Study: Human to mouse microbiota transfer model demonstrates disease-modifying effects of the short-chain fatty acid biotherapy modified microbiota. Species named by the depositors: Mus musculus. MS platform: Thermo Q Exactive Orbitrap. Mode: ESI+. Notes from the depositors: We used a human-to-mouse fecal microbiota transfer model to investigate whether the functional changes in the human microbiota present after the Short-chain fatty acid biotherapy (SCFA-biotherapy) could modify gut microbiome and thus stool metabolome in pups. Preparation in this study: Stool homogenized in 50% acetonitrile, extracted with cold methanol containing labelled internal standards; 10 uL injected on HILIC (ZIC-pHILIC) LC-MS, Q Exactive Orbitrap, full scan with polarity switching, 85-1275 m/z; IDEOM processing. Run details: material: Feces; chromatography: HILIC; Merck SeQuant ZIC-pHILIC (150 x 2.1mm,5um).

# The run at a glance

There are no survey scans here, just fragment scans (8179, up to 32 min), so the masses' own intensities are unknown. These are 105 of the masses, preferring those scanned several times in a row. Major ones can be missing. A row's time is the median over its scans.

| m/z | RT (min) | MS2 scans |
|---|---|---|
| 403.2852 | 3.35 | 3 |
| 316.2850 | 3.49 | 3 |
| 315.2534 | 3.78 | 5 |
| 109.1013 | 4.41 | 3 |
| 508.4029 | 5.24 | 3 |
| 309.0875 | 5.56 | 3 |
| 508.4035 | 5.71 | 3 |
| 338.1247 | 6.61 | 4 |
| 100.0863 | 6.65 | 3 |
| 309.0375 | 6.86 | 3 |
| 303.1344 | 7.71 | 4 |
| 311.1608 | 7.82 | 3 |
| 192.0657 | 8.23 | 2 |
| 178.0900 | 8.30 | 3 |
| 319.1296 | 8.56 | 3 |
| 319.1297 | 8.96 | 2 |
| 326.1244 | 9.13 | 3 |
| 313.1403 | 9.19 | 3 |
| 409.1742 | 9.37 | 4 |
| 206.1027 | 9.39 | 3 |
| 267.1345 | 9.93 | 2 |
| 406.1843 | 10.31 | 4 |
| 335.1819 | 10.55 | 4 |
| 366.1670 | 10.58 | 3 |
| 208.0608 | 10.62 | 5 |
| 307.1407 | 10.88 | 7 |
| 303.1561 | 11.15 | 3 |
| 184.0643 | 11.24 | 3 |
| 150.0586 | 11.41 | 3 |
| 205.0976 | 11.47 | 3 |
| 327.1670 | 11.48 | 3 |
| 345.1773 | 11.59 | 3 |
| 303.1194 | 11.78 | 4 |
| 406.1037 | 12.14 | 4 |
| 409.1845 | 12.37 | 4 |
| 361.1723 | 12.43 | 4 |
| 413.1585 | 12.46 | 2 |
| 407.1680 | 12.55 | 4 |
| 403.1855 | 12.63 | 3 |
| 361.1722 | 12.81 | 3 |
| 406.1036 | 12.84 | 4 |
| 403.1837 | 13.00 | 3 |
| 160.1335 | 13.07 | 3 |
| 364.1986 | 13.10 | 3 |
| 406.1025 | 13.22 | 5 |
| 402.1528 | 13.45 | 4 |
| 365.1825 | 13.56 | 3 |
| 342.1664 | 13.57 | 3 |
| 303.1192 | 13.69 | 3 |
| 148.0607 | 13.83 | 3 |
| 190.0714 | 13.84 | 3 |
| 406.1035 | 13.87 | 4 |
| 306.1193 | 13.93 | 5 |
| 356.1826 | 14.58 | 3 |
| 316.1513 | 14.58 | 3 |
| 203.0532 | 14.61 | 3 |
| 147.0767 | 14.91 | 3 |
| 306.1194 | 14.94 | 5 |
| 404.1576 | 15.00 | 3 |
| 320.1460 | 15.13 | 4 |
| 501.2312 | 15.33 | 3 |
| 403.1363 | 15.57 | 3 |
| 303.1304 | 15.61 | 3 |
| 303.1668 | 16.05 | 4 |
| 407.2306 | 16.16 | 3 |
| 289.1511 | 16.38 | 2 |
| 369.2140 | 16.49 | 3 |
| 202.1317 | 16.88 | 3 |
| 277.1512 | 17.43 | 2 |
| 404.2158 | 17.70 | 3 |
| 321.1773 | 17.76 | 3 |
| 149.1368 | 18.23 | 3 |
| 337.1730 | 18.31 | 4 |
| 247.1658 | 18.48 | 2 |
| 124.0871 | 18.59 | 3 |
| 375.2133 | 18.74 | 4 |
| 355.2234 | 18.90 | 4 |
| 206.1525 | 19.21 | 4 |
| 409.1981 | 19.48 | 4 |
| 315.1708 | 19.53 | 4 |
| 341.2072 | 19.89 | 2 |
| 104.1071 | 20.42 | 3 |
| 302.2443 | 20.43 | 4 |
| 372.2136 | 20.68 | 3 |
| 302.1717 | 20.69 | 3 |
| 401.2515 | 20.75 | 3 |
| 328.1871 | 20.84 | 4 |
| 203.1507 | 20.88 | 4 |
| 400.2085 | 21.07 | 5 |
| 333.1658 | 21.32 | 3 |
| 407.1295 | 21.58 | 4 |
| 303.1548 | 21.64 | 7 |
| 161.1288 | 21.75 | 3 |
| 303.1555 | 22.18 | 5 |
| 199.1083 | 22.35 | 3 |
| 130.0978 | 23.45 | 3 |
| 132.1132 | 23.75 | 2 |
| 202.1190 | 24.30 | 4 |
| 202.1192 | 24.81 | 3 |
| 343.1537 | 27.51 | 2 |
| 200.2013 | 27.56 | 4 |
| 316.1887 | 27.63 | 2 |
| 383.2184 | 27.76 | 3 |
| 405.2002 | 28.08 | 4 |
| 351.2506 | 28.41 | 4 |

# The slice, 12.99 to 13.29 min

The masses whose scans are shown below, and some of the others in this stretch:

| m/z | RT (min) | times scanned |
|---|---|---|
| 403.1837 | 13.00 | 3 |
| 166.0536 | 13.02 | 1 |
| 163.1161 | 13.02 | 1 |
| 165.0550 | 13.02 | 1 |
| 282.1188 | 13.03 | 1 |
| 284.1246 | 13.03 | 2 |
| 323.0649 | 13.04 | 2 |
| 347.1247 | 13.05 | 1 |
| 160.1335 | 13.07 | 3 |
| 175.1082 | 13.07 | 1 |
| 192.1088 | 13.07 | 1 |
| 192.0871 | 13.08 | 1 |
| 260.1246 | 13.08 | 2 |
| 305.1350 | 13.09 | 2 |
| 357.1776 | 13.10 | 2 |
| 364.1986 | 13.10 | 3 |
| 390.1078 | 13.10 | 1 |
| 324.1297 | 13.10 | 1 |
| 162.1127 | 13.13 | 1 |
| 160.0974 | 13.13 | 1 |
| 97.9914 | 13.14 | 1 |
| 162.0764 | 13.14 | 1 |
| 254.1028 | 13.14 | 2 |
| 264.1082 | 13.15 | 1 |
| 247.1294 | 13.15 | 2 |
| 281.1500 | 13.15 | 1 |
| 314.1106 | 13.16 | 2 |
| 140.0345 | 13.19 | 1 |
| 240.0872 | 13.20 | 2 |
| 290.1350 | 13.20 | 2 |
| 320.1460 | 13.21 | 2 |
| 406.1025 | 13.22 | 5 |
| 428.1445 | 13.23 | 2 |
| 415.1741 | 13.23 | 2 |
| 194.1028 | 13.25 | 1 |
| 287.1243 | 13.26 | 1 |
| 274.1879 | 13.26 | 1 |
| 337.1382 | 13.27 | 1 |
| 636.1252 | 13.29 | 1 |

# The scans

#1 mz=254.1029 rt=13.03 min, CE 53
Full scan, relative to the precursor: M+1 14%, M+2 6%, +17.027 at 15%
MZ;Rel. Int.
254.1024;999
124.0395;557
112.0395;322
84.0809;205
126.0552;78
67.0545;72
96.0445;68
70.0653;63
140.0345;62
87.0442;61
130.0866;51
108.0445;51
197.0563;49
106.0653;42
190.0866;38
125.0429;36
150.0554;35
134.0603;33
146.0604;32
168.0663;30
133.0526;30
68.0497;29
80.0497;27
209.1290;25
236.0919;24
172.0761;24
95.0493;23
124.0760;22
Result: Ion formula C12H16NO5+; adduct and structure open. (p = 0.99).
Annotated peaks: m/z 254.1024 C12H16NO5+ precursor; m/z 236.0919 C12H14NO4+ loss of H2O; m/z 190.0866 C11H12NO2+ loss of CH2O2 + H2O; m/z 172.0761 C11H10NO+; m/z 168.0663 C8H10NO3+ loss of C4H6O2; m/z 150.0554 C8H8NO2+; m/z 146.0604 C9H8NO+; m/z 140.0345 C6H6NO3+; m/z 134.0603 C8H8NO+; m/z 130.0866 C6H12NO2+; m/z 126.0552 C6H8NO2+; m/z 124.0395 C6H6NO2+; m/z 112.0395 C5H6NO2+; m/z 108.0445 C6H6NO+; m/z 106.0653 C7H8N+; m/z 96.0445 C5H6NO+; m/z 95.0493 C6H7O+; m/z 87.0442 C4H7O2+; m/z 84.0809 C5H10N+; m/z 80.0497 C5H6N+; m/z 70.0653 C4H8N+; m/z 68.0497 C4H6N+; m/z 67.0545 C5H7+

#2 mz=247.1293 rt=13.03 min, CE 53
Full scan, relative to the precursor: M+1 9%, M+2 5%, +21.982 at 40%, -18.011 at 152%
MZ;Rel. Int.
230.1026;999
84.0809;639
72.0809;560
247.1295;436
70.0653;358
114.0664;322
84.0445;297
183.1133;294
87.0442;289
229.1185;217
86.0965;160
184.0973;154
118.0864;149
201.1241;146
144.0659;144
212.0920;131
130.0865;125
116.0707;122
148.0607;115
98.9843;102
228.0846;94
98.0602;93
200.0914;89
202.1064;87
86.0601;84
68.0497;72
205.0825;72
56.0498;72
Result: Likely formula C10H18N2O5 ([M+H]+, ion C10H19N2O5+). (p = 0.92).
Annotated peaks: m/z 247.1295 C10H19N2O5+ precursor; m/z 230.1026 C10H16NO5+ loss of NH3; m/z 229.1185 C10H17N2O4+ loss of H2O; m/z 212.0920 C10H14NO4+ loss of H2O + NH3; m/z 205.0825 C7H13N2O5+ loss of C3H6; m/z 201.1241 C9H17N2O3+ loss of CH2O2; m/z 200.0914 C9H14NO4+ loss of CH5NO; m/z 184.0973 C9H14NO3+ loss of CH5NO2; m/z 183.1133 C9H15N2O2+ loss of CH2O2 + H2O; m/z 148.0607 C5H10NO4+ loss of C5H9NO; m/z 144.0659 C6H10NO3+; m/z 130.0865 C6H12NO2+; m/z 118.0864 C5H12NO2+; m/z 116.0707 C5H10NO2+; m/z 98.0602 C5H8NO+; m/z 87.0442 C4H7O2+; m/z 86.0965 C5H12N+; m/z 86.0601 C4H8NO+; m/z 84.0809 C5H10N+; m/z 84.0445 C4H6NO+; m/z 72.0809 C4H10N+; m/z 70.0653 C4H8N+; m/z 68.0497 C4H6N+; m/z 56.0498 C3H6N+

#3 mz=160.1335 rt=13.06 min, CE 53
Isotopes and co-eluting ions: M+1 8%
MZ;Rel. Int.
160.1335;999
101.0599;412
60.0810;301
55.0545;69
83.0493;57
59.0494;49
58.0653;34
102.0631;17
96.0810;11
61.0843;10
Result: Ion formula C8H18NO2+; adduct and structure open. (p = 1.00).
Annotated peaks: m/z 160.1335 C8H18NO2+ precursor; m/z 101.0599 C5H9O2+ loss of C3H9N; m/z 83.0493 C5H7O+; m/z 60.0810 C3H10N+; m/z 59.0494 C3H7O+; m/z 58.0653 C3H8N+; m/z 55.0545 C4H7+

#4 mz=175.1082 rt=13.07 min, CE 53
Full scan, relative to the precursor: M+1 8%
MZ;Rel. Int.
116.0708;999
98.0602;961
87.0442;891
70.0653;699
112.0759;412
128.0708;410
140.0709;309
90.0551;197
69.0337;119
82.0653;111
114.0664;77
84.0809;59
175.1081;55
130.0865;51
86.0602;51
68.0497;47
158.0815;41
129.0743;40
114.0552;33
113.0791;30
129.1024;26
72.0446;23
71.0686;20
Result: Likely formula C7H14N2O3 ([M+H]+, ion C7H15N2O3+). (p = 0.87). Class: Carboxylic acids and derivatives.
Annotated peaks: m/z 175.1081 C7H15N2O3+ precursor; m/z 158.0815 C7H12NO3+ loss of NH3; m/z 140.0709 C7H10NO2+ loss of H2O + NH3; m/z 130.0865 C6H12NO2+ loss of CH3NO; m/z 128.0708 C6H10NO2+ loss of CH5NO; m/z 116.0708 C5H10NO2+ loss of C2H5NO; m/z 112.0759 C6H10NO+ loss of CH5NO2; m/z 98.0602 C5H8NO+ loss of C2H7NO2; m/z 90.0551 C3H8NO2+ loss of C4H7NO; m/z 87.0442 C4H7O2+ loss of C3H8N2O; m/z 86.0602 C4H8NO+ loss of C3H7NO2; m/z 84.0809 C5H10N+ loss of C2H5NO3; m/z 82.0653 C5H8N+ loss of C2H7NO3; m/z 70.0653 C4H8N+; m/z 69.0337 C4H5O+; m/z 68.0497 C4H6N+

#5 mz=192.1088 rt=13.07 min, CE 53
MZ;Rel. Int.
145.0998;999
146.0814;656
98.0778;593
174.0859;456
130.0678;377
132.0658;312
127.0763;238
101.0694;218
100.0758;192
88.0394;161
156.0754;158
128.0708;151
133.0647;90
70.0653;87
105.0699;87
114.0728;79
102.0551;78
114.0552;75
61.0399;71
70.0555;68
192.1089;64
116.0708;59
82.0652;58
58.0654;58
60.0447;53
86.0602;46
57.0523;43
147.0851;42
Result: Small ions: 146.0814 C6H12NO3+, 132.0658 C5H10NO3+, 116.0708 C5H10NO2+. The spectrum may be mixed.

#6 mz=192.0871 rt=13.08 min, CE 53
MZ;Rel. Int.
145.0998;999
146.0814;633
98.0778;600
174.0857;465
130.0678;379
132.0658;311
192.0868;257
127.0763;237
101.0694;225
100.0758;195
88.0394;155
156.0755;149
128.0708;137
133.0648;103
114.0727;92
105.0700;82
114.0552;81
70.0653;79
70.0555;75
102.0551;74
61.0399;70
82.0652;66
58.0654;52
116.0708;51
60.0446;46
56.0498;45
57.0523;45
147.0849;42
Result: Likely formula C7H13NO5 ([M+H]+, ion C7H14NO5+). Much of the strong signal is not assigned to this ion. The spectrum may be mixed.

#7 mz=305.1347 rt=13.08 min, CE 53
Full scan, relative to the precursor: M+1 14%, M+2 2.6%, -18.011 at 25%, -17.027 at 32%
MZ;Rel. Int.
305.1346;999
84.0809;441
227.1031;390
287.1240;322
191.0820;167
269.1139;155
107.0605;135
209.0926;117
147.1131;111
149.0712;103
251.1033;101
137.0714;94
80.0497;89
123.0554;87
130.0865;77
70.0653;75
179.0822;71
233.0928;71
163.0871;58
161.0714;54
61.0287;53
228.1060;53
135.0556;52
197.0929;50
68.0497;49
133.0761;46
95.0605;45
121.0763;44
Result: Likely Deoxyfructosazine, OCC(O)C(O)Cc1cnc(C(O)C(O)C(O)CO)cn1 or a close isomer (C12H20N2O7, [M+H]+). (p = 0.77). Class: Diazines.
Annotated peaks: m/z 305.1346 C12H21N2O7+ precursor; m/z 287.1240 C12H19N2O6+ loss of H2O; m/z 269.1139 C12H17N2O5+ loss of 2 H2O; m/z 251.1033 C12H15N2O4+ loss of 3 H2O; m/z 233.0928 C12H13N2O3+; m/z 227.1031 C10H15N2O4+ loss of C2H6O3; m/z 209.0926 C10H13N2O3+; m/z 197.0929 C9H13N2O3+; m/z 191.0820 C10H11N2O2+; m/z 179.0822 C9H11N2O2+; m/z 163.0871 C9H11N2O+; m/z 161.0714 C9H9N2O+; m/z 149.0712 C8H9N2O+; m/z 147.1131 C6H15N2O2+; m/z 137.0714 C7H9N2O+; m/z 135.0556 C7H7N2O+; m/z 133.0761 C8H9N2+; m/z 130.0865 C6H12NO2+; m/z 123.0554 C6H7N2O+; m/z 121.0763 C7H9N2+; m/z 107.0605 C6H7N2+; m/z 95.0605 C5H7N2+; m/z 84.0809 C5H10N+; m/z 80.0497 C5H6N+; m/z 70.0653 C4H8N+; m/z 68.0497 C4H6N+; m/z 61.0287 C2H5O2+
Ranked candidates for C12H20N2O7 [M+H]+: Deoxyfructosazine, OCC(O)C(O)Cc1cnc(C(O)C(O)C(O)CO)cn1: 0.12; OCC(O)C(O)Cc1cncc(C(O)C(O)C(O)CO)n1: 0.10; none of these: 0.78

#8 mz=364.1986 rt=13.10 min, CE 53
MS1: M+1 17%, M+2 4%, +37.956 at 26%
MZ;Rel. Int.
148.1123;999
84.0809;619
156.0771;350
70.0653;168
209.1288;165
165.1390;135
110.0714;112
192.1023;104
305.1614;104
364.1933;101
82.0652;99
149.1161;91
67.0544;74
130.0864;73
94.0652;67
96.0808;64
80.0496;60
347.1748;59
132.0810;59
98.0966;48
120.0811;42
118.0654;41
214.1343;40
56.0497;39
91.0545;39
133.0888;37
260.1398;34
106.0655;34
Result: Best ion formula, uncertain: C17H26N5O4+. (p = 0.63).
Annotated peaks: m/z 305.1614 C15H21N4O3+ loss of C2H5NO; m/z 214.1343 C13H16N3+; m/z 209.1288 C11H17N2O2+; m/z 192.1023 C11H14NO2+; m/z 165.1390 C10H17N2+; m/z 156.0771 C6H10N3O2+; m/z 148.1123 C10H14N+; m/z 132.0810 C9H10N+; m/z 130.0864 C6H12NO2+; m/z 120.0811 C8H10N+; m/z 118.0654 C8H8N+; m/z 110.0714 C5H8N3+; m/z 98.0966 C6H12N+; m/z 96.0808 C6H10N+; m/z 94.0652 C6H8N+; m/z 84.0809 C5H10N+; m/z 82.0652 C5H8N+; m/z 80.0496 C5H6N+; m/z 70.0653 C4H8N+; m/z 67.0544 C5H7+

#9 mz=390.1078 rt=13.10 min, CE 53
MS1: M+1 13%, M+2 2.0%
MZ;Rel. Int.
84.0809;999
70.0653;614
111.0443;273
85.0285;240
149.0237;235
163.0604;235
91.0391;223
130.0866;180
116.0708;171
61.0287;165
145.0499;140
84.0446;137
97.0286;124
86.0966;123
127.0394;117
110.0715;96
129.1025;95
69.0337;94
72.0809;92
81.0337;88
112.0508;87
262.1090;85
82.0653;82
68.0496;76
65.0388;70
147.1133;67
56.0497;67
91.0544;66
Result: Ranked ion formulas (unconfirmed): C13H20N5O7S+, score 0.08. Small ions: 163.0604 C6H11O5+, 147.1133 C6H15N2O2+, 145.0499 C6H9O4+, 130.0866 C6H12NO2+, 129.1025 C6H13N2O+, 127.0394 C6H7O3+, 116.0708 C5H10NO2+, 112.0508 C4H6N3O+, 111.0443 C6H7O2+, 110.0715 C5H8N3+, 97.0286 C5H5O2+, 91.0544 C7H7+, 91.0391 C3H7O3+, 86.0966 C5H12N+, 85.0285 C4H5O2+, 84.0809 C5H10N+, 84.0446 C4H6NO+, 82.0653 C5H8N+, 81.0337 C5H5O+, 72.0809 C4H10N+, 70.0653 C4H8N+, 69.0337 C4H5O+, 68.0496 C4H6N+, 65.0388 C5H5+, 61.0287 C2H5O2+, 56.0497 C3H6N+.

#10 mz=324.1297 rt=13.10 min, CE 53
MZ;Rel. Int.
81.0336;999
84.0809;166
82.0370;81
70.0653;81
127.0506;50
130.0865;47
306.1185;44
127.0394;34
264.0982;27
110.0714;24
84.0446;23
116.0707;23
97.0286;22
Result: Best ion formula, uncertain: C12H22NO9+. (p = 0.57) The spectrum may be mixed.
Annotated peaks: m/z 306.1185 C12H20NO8+ loss of H2O; m/z 130.0865 C6H12NO2+; m/z 84.0809 C5H10N+; m/z 81.0336 C5H5O+; m/z 70.0653 C4H8N+
Ranked candidates for C12H18O9 [M+NH4]+: methyl (2R,3R)-2,3,5-triacetyloxy-4-hydroxypentanoate, COC(=O)C(OC(C)=O)C(OC(C)=O)C(O)COC(C)=O: 0.14; none of these: 0.86

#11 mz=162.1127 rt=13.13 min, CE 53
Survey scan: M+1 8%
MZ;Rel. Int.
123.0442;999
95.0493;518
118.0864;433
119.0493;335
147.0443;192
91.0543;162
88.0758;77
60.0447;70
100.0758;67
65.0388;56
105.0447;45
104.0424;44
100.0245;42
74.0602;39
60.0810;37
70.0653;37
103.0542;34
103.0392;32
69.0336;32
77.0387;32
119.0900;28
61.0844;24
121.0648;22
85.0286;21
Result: Ion formula C7H16NO3+; adduct and structure open. Much of the strong signal is not assigned to this ion.

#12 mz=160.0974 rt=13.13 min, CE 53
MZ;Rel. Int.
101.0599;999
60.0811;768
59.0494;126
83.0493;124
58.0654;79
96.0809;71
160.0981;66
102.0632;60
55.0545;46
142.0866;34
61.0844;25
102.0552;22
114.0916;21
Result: [M+H]+, C7H13NO3, CC(=O)NCCCCC(=O)O, C2:0 N-Acyl 5-aminovaleric acid [level 2]. Class: Lipids and lipid-like molecules > Fatty Acyls.
Annotated peaks: m/z 160.0981 C7H14NO3+ precursor; m/z 114.0916 C6H12NO+ loss of CH2O2; m/z 101.0599 C5H9O2+ (*CCCCC(=O)O); m/z 83.0493 C5H7O+ loss of C2H7NO2; m/z 60.0811 C3H10N+; m/z 59.0494 C3H7O+; m/z 58.0654 C3H8N+; m/z 55.0545 C4H7+

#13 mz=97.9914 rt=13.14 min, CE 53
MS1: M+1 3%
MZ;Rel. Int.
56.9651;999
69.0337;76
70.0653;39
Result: Reads as inorganic or metal-containing ion. (p = 0.80)

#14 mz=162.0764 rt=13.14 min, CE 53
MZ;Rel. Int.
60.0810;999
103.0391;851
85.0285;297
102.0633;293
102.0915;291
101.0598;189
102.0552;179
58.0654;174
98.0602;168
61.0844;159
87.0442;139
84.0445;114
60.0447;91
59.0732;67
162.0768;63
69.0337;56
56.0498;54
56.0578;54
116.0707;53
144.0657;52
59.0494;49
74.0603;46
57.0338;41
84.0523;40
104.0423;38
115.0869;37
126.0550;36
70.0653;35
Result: Ion formula C6H12NO4+; adduct and structure open. (p = 1.00).
Annotated peaks: m/z 162.0768 C6H12NO4+ precursor; m/z 144.0657 C6H10NO3+ loss of H2O; m/z 116.0707 C5H10NO2+ loss of CH2O2; m/z 103.0391 C4H7O3+ loss of C2H5NO; m/z 102.0552 C4H8NO2+ loss of C2H4O2; m/z 101.0598 C5H9O2+ loss of CH3NO2; m/z 98.0602 C5H8NO+ loss of CH2O2 + H2O; m/z 87.0442 C4H7O2+ loss of C2H5NO2; m/z 85.0285 C4H5O2+ loss of C2H7NO2; m/z 84.0445 C4H6NO+ loss of C2H6O3; m/z 74.0603 C3H8NO+ loss of C3H4O3; m/z 69.0337 C4H5O+ loss of C2H7NO3; m/z 60.0810 C3H10N+; m/z 60.0447 C2H6NO+; m/z 59.0494 C3H7O+; m/z 58.0654 C3H8N+; m/z 57.0338 C3H5O+; m/z 56.0498 C3H6N+
Ranked candidates for C6H11NO4 [M+H]+: 3-aminoadipic acid, NC(CCC(=O)O)CC(=O)O: 0.05; Aminoadipate, NC(CCCC(=O)O)C(=O)O: 0.04; 6-amino-4-hydroxy-6-oxohexanoic acid, NC(=O)CC(O)CCC(=O)O: 0.04; none of these: 0.87

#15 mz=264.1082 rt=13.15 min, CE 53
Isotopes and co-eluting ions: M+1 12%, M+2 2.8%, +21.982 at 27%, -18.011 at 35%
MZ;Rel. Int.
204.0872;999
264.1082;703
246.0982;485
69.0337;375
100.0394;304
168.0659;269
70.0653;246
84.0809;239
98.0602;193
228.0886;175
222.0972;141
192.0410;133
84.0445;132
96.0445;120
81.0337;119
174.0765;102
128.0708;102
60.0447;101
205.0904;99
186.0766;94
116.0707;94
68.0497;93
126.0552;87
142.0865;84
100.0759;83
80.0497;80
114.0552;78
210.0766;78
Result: Likely formula C10H17NO7 ([M+H]+, ion C10H18NO7+). (p = 0.89).
Annotated peaks: m/z 264.1082 C10H18NO7+ precursor; m/z 246.0982 C10H16NO6+ loss of H2O; m/z 222.0972 C8H16NO6+ loss of C2H2O; m/z 210.0766 C10H12NO4+ loss of 3 H2O; m/z 204.0872 C8H14NO5+ loss of C2H4O2; m/z 186.0766 C8H12NO4+ loss of C2H6O3; m/z 174.0765 C7H12NO4+ loss of C3H6O3; m/z 168.0659 C8H10NO3+; m/z 142.0865 C7H12NO2+; m/z 128.0708 C6H10NO2+; m/z 126.0552 C6H8NO2+; m/z 116.0707 C5H10NO2+; m/z 114.0552 C5H8NO2+; m/z 100.0759 C5H10NO+; m/z 100.0394 C4H6NO2+; m/z 98.0602 C5H8NO+; m/z 96.0445 C5H6NO+; m/z 84.0809 C5H10N+; m/z 84.0445 C4H6NO+; m/z 81.0337 C5H5O+; m/z 80.0497 C5H6N+; m/z 70.0653 C4H8N+; m/z 69.0337 C4H5O+; m/z 68.0497 C4H6N+; m/z 60.0447 C2H6NO+

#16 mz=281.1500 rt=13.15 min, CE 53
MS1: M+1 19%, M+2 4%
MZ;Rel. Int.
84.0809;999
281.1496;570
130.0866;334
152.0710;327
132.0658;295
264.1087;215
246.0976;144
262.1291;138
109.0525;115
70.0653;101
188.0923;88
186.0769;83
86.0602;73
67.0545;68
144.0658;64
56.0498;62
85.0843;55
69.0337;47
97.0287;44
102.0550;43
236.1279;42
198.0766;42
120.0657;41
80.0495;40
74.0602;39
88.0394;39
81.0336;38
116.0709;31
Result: Best ion formula, uncertain: C14H21N2O4+. The call may need more than this one scan. (p = 0.70).
Annotated peaks: m/z 281.1496 C14H21N2O4+ precursor; m/z 236.1279 C13H18NO3+ loss of CH3NO; m/z 198.0766 C9H12NO4+ loss of C5H9N; m/z 188.0923 C8H14NO4+ loss of C6H7N; m/z 186.0769 C8H12NO4+ loss of C6H9N; m/z 152.0710 C8H10NO2+; m/z 144.0658 C6H10NO3+; m/z 132.0658 C5H10NO3+; m/z 130.0866 C6H12NO2+; m/z 120.0657 C4H10NO3+; m/z 109.0525 C6H7NO+•; m/z 102.0550 C4H8NO2+; m/z 97.0287 C5H5O2+; m/z 86.0602 C4H8NO+; m/z 84.0809 C5H10N+; m/z 70.0653 C4H8N+; m/z 69.0337 C4H5O+; m/z 67.0545 C5H7+; m/z 56.0498 C3H6N+
Ranked candidates for C14H20N2O4 [M+H]+: 3-methyl-2-(2-pyridin-3-yloxypropanoylamino)pentanoic acid, CCC(C)C(NC(=O)C(C)Oc1cccnc1)C(=O)O: 0.12; none of these: 0.88

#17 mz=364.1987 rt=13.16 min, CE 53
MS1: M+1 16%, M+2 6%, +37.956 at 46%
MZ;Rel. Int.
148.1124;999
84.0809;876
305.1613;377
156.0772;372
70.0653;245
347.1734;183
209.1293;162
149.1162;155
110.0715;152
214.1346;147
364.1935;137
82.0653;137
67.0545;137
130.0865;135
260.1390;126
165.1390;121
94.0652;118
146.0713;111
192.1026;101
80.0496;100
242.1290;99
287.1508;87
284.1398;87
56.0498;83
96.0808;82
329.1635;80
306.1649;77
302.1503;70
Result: Best ion formula, uncertain: C17H26N5O4+. (p = 0.63).
Annotated peaks: m/z 305.1613 C15H21N4O3+ loss of C2H5NO; m/z 302.1503 C16H20N3O3+ loss of CH6N2O; m/z 287.1508 C15H19N4O2+ loss of C2H7NO2; m/z 284.1398 C16H18N3O2+; m/z 260.1390 C14H18N3O2+; m/z 242.1290 C14H16N3O+; m/z 214.1346 C13H16N3+; m/z 209.1293 C11H17N2O2+; m/z 192.1026 C11H14NO2+; m/z 165.1390 C10H17N2+; m/z 156.0772 C6H10N3O2+; m/z 148.1124 C10H14N+; m/z 146.0713 C8H8N3+; m/z 130.0865 C6H12NO2+; m/z 110.0715 C5H8N3+; m/z 96.0808 C6H10N+; m/z 94.0652 C6H8N+; m/z 84.0809 C5H10N+; m/z 82.0653 C5H8N+; m/z 80.0496 C5H6N+; m/z 70.0653 C4H8N+; m/z 67.0545 C5H7+; m/z 56.0498 C3H6N+

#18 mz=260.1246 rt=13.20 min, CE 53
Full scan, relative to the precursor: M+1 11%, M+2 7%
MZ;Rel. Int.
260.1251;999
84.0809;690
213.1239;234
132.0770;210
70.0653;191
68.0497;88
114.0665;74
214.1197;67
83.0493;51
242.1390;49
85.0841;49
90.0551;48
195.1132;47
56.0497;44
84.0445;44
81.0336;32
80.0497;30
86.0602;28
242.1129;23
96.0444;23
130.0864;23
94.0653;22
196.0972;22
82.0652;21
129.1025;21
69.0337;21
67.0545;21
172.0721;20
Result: Level 4: C10H17N3O5 | [M+H]+.
Annotated peaks: m/z 260.1251 C10H18N3O5+ precursor; m/z 214.1197 C9H16N3O3+ loss of CH2O2; m/z 132.0770 C4H10N3O2+; m/z 114.0665 C4H8N3O+; m/z 90.0551 C3H8NO2+; m/z 86.0602 C4H8NO+; m/z 84.0809 C5H10N+; m/z 84.0445 C4H6NO+; m/z 83.0493 C5H7O+; m/z 81.0336 C5H5O+; m/z 80.0497 C5H6N+; m/z 70.0653 C4H8N+; m/z 68.0497 C4H6N+; m/z 56.0497 C3H6N+

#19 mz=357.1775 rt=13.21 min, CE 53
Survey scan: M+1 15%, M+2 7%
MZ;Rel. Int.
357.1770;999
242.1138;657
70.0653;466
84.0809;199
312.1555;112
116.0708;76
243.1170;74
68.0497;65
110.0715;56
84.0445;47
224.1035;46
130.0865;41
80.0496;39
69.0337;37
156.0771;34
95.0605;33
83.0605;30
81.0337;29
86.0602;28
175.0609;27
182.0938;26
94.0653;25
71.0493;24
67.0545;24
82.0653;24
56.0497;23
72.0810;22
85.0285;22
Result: Best ion formula, uncertain: C15H25N4O6+. (p = 0.63).
Annotated peaks: m/z 357.1770 C15H25N4O6+ precursor; m/z 312.1555 C14H22N3O5+ loss of CH3NO; m/z 242.1138 C10H16N3O4+; m/z 224.1035 C10H14N3O3+; m/z 156.0771 C6H10N3O2+; m/z 130.0865 C6H12NO2+; m/z 116.0708 C5H10NO2+; m/z 110.0715 C5H8N3+; m/z 95.0605 C5H7N2+; m/z 86.0602 C4H8NO+; m/z 84.0809 C5H10N+; m/z 84.0445 C4H6NO+; m/z 83.0605 C4H7N2+; m/z 81.0337 C5H5O+; m/z 80.0496 C5H6N+; m/z 70.0653 C4H8N+; m/z 69.0337 C4H5O+; m/z 68.0497 C4H6N+

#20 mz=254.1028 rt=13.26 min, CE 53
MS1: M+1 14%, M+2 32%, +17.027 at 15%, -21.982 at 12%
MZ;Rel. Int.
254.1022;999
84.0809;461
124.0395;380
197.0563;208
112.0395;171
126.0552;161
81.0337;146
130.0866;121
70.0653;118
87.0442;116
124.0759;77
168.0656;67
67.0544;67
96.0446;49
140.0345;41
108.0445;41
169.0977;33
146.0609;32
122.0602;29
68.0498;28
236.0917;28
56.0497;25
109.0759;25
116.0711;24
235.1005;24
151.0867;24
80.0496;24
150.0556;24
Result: Ion formula C12H16NO5+; adduct and structure open. (p = 0.99).
Annotated peaks: m/z 254.1022 C12H16NO5+ precursor; m/z 236.0917 C12H14NO4+ loss of H2O; m/z 168.0656 C8H10NO3+ loss of C4H6O2; m/z 150.0556 C8H8NO2+; m/z 146.0609 C9H8NO+; m/z 140.0345 C6H6NO3+; m/z 130.0866 C6H12NO2+; m/z 126.0552 C6H8NO2+; m/z 124.0759 C7H10NO+; m/z 124.0395 C6H6NO2+; m/z 122.0602 C7H8NO+; m/z 116.0711 C5H10NO2+; m/z 112.0395 C5H6NO2+; m/z 108.0445 C6H6NO+; m/z 96.0446 C5H6NO+; m/z 87.0442 C4H7O2+; m/z 84.0809 C5H10N+; m/z 81.0337 C5H5O+; m/z 80.0496 C5H6N+; m/z 70.0653 C4H8N+; m/z 68.0498 C4H6N+; m/z 67.0544 C5H7+; m/z 56.0497 C3H6N+

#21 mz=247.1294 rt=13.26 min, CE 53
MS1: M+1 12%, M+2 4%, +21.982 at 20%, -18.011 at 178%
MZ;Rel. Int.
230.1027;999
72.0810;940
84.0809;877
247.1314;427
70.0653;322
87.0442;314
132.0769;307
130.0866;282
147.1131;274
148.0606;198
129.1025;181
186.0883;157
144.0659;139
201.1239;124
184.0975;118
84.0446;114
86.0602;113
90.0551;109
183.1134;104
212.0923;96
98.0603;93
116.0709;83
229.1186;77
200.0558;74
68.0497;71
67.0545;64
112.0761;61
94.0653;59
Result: Likely formula C10H18N2O5 ([M+H]+, ion C10H19N2O5+). (p = 0.97). Class: Carboxylic acids and derivatives.
Annotated peaks: m/z 247.1314 C10H19N2O5+ precursor; m/z 230.1027 C10H16NO5+ loss of NH3; m/z 229.1186 C10H17N2O4+ loss of H2O; m/z 212.0923 C10H14NO4+ loss of H2O + NH3; m/z 201.1239 C9H17N2O3+ loss of CH2O2; m/z 184.0975 C9H14NO3+ loss of CH5NO2; m/z 183.1134 C9H15N2O2+ loss of CH2O2 + H2O; m/z 148.0606 C5H10NO4+ loss of C5H9NO; m/z 147.1131 C6H15N2O2+; m/z 144.0659 C6H10NO3+; m/z 130.0866 C6H12NO2+; m/z 129.1025 C6H13N2O+; m/z 116.0709 C5H10NO2+; m/z 112.0761 C6H10NO+; m/z 98.0603 C5H8NO+; m/z 94.0653 C6H8N+; m/z 90.0551 C3H8NO2+; m/z 87.0442 C4H7O2+; m/z 86.0602 C4H8NO+; m/z 84.0809 C5H10N+; m/z 84.0446 C4H6NO+; m/z 72.0810 C4H10N+; m/z 70.0653 C4H8N+; m/z 68.0497 C4H6N+; m/z 67.0545 C5H7+

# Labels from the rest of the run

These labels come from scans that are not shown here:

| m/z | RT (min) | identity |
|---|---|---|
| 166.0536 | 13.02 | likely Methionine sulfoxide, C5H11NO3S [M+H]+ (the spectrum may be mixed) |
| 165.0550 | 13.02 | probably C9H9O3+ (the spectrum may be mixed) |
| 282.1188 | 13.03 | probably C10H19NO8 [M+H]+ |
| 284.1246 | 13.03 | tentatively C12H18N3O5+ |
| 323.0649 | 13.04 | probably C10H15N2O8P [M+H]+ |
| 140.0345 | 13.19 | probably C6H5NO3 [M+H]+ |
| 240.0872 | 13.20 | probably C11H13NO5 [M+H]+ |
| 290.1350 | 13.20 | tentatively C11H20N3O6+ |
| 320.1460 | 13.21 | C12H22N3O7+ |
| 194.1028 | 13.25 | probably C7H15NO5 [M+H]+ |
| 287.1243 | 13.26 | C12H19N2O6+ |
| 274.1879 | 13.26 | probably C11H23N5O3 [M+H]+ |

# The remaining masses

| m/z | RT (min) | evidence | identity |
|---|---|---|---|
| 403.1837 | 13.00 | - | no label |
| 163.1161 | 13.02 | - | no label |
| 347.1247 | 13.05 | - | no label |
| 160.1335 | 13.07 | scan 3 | C8H18NO2+ |
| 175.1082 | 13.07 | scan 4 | probably C7H14N2O3 [M+H]+ |
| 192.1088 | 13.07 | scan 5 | no label |
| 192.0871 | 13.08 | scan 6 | probably C7H13NO5 [M+H]+ (the spectrum may be mixed) |
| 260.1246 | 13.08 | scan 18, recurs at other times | probably C10H17N3O5 [M+H]+ (perhaps background, or a peak's tail) |
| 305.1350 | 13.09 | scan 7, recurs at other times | likely Deoxyfructosazine or an isomer, C12H20N2O7 [M+H]+ (perhaps background, or a peak's tail) |
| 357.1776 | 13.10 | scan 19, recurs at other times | tentatively C15H25N4O6+ (perhaps background, or a peak's tail) |
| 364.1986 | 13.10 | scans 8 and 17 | tentatively C17H26N5O4+ |
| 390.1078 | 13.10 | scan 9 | no label |
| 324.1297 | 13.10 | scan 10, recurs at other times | tentatively C12H22NO9+ (the spectrum may be mixed) (perhaps background, or a peak's tail) |
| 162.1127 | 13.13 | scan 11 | probably C7H16NO3+ (the spectrum may be mixed) |
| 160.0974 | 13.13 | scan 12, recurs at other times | putatively C2:0 N-Acyl 5-aminovaleric acid, C7H13NO3 [M+H]+ (perhaps background, or a peak's tail) |
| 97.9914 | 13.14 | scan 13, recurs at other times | probably an inorganic or metal-containing ion (perhaps background, or a peak's tail) |
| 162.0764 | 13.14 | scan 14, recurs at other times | C6H12NO4+ (perhaps background, or a peak's tail) |
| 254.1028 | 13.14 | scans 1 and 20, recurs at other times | C12H16NO5+ (perhaps background, or a peak's tail) |
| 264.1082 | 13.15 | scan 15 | probably C10H17NO7 [M+H]+ |
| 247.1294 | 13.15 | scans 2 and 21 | probably C10H18N2O5 [M+H]+ |
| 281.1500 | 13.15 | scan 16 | tentatively C14H21N2O4+ |
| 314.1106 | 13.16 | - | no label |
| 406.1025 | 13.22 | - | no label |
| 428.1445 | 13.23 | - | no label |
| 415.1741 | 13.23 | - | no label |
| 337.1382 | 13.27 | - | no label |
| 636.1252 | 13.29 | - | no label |